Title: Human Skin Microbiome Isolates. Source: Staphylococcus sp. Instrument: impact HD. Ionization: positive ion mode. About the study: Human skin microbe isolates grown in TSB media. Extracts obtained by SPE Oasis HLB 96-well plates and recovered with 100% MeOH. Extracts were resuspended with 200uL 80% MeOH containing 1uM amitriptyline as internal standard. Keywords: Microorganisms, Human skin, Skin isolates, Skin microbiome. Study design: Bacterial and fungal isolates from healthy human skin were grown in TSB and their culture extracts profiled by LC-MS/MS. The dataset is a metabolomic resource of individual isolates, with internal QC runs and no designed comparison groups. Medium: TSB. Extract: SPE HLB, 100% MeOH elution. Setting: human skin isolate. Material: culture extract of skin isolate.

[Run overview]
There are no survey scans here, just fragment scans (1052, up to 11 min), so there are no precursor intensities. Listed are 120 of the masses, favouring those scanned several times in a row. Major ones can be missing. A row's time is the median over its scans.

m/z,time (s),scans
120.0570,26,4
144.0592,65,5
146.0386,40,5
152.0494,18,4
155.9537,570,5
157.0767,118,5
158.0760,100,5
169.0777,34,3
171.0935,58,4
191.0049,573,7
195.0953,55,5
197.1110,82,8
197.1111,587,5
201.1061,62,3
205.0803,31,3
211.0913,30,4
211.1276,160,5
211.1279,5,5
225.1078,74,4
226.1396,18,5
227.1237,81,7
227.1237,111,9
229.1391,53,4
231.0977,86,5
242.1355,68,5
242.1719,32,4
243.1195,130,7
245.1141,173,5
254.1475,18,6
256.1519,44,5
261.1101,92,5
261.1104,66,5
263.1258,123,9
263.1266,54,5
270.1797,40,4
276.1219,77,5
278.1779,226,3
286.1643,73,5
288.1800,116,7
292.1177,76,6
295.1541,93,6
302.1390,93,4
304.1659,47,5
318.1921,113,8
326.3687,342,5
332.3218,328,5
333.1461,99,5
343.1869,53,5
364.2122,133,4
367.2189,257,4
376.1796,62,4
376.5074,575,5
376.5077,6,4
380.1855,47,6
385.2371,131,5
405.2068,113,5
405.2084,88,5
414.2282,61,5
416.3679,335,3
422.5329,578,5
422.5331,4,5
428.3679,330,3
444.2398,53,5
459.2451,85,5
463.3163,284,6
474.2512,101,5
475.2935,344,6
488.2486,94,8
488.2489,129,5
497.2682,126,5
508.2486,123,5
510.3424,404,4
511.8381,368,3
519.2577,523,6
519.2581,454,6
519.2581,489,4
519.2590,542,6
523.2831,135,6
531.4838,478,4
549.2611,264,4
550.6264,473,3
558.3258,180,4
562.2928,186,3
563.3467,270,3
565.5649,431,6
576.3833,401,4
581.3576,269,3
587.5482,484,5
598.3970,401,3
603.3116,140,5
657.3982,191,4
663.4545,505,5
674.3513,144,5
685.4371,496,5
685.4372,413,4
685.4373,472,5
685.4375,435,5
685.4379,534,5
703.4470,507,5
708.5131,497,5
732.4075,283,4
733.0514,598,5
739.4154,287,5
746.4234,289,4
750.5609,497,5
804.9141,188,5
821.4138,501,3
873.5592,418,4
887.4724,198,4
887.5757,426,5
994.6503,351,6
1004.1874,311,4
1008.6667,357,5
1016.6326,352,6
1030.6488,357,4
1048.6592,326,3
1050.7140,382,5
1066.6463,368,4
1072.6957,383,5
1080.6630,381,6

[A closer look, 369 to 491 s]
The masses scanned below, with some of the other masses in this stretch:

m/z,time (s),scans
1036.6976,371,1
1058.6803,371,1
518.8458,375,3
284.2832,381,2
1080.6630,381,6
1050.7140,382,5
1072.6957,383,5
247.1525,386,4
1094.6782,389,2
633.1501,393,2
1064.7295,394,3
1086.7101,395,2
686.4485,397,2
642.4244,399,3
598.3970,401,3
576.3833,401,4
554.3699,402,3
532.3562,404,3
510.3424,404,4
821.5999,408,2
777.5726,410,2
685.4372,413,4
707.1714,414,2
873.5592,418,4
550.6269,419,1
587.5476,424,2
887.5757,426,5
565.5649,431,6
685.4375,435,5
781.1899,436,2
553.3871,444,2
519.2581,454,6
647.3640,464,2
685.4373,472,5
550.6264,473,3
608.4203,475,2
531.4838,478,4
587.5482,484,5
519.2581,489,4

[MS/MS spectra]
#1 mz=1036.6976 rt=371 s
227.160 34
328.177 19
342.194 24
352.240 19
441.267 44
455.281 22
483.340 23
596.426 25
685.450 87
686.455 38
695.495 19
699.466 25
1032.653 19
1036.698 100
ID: No formula scored well. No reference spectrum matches.

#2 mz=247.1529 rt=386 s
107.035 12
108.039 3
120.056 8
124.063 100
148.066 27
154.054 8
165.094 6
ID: No formula scored well. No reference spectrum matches.

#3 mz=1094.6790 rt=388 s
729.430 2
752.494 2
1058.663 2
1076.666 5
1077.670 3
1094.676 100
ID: Best ion formula, uncertain: C58H92N7O13+. This scan alone may not settle the call.
Assigned peaks:
  1094.676 = precursor
  1077.670 = C58H91N7O12+•
  1076.666 = C58H90N7O12+ (loss of H2O)
Chance of each structure for C58H91N7O13 [M+H]+:
  CNCC(CC(c1c[nH]cn1)C1NC(=O)C2(CCCC2)C1CC1C(O)C(OC2OCC(O)C(O)C2O)C(C)(CO)C2CCC3(C)C(CC=C4C5CC(C)(CO)CCC5(C(=O)O)C(CO)C(Cc5cnc[nH]5)C43C)C12C)C(N)O, p=0.11
  something else, p=0.89

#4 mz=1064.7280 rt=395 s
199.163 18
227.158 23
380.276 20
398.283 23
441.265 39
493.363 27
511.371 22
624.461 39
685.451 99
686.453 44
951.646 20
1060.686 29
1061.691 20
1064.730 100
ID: No formula scored well. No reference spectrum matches. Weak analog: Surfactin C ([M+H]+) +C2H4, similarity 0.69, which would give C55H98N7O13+.

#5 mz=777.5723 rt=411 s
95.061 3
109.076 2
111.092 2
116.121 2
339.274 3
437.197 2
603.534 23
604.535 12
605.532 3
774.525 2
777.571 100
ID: Small ions: 109.076 C6H9N2+, 95.061 C5H7N2+. No formula scored well. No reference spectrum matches.

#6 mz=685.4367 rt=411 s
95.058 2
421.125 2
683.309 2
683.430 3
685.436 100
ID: Composition C42H63NaO4P+; not identified further. This ion alone may not settle the call.

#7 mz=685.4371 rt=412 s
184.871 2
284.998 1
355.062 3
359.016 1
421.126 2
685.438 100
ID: Composition C42H63NaO4P+; not identified further. This ion alone may not settle the call.

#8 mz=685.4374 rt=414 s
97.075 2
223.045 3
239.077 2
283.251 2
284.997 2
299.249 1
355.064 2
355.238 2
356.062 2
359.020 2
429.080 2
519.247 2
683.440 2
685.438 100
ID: Composition C42H63NaO4P+; not identified further. This ion alone may not settle the call.

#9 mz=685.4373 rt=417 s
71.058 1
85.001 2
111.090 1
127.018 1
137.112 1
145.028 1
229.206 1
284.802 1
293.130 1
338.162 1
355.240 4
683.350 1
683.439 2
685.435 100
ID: Composition C42H63NaO4P+; not identified further. This ion alone may not settle the call.

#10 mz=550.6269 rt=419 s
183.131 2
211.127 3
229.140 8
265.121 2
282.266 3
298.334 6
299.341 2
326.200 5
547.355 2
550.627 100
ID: Reads as inorganic or metal-containing ion. This scan alone may not settle the call.

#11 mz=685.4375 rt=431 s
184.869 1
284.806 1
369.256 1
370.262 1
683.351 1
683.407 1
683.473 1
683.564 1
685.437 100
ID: Best ion formula, uncertain: C37H67O7P2+. This scan alone may not settle the call.

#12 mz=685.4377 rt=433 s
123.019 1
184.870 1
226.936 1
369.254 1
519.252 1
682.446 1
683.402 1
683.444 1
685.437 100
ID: Best ion formula, uncertain: C37H67O7P2+. This scan alone may not settle the call.

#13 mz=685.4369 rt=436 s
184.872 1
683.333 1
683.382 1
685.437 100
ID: Best ion formula, uncertain: C37H67O7P2+. This scan alone may not settle the call.

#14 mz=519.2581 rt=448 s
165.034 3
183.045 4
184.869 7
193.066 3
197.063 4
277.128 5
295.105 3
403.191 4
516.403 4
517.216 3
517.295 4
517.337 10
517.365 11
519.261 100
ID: Best ion formula, uncertain: C27H34F3N4O3+. This scan alone may not settle the call.

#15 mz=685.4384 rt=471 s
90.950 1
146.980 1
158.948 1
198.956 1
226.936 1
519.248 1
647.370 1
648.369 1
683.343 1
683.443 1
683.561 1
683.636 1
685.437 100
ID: Best ion formula, uncertain: C42H63NaO4P+. This ion alone may not settle the call.

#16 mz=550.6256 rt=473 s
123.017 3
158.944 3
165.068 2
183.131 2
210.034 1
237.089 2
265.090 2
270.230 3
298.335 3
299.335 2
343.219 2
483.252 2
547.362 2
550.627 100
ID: Reads as inorganic or metal-containing ion. This scan alone may not settle the call.

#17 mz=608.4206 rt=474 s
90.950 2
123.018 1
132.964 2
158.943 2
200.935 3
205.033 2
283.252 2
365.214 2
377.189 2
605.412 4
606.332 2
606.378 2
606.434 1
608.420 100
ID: Best ion formula, uncertain: C31H64NO6P2+. This scan alone may not settle the call.

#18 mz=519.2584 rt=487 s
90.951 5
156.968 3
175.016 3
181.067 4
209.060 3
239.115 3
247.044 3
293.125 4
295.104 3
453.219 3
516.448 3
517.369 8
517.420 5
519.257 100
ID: Best ion formula, uncertain: C27H34F3N4O3+. This scan alone may not settle the call.

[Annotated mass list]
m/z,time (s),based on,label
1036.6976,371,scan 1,not assigned
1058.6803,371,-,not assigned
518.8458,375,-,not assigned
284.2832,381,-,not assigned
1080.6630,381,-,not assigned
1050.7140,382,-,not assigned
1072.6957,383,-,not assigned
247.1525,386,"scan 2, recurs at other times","not assigned (perhaps background, or a peak's tail)"
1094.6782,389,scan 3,tentatively C58H92N7O13+
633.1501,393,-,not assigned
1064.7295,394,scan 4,not assigned
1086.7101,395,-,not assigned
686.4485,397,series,"probably an ethoxylated polymer, in a series 44.026 Da apart in neutral mass"
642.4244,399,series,"probably an ethoxylated polymer, in a series 44.026 Da apart in neutral mass"
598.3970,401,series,"probably an ethoxylated polymer, in a series 44.026 Da apart in neutral mass"
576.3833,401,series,"probably an ethoxylated polymer, in a series 44.026 Da apart in neutral mass"
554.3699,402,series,"probably an ethoxylated polymer, in a series 44.026 Da apart in neutral mass"
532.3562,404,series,"probably an ethoxylated polymer, in a series 44.026 Da apart in neutral mass"
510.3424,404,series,"probably an ethoxylated polymer, in a series 44.026 Da apart in neutral mass"
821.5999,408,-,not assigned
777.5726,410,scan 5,not assigned
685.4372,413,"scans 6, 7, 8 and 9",probably C42H63NaO4P+
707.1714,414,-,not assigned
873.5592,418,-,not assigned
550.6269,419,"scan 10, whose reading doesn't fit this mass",not assigned
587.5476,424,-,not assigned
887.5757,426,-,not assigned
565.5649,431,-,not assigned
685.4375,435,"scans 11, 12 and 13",tentatively C37H67O7P2+
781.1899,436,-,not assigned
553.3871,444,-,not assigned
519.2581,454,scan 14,tentatively C27H34F3N4O3+
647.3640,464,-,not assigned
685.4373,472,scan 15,tentatively C42H63NaO4P+
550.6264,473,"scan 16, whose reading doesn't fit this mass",not assigned
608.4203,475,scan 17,tentatively C31H64NO6P2+
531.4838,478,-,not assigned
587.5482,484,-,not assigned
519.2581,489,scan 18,tentatively C27H34F3N4O3+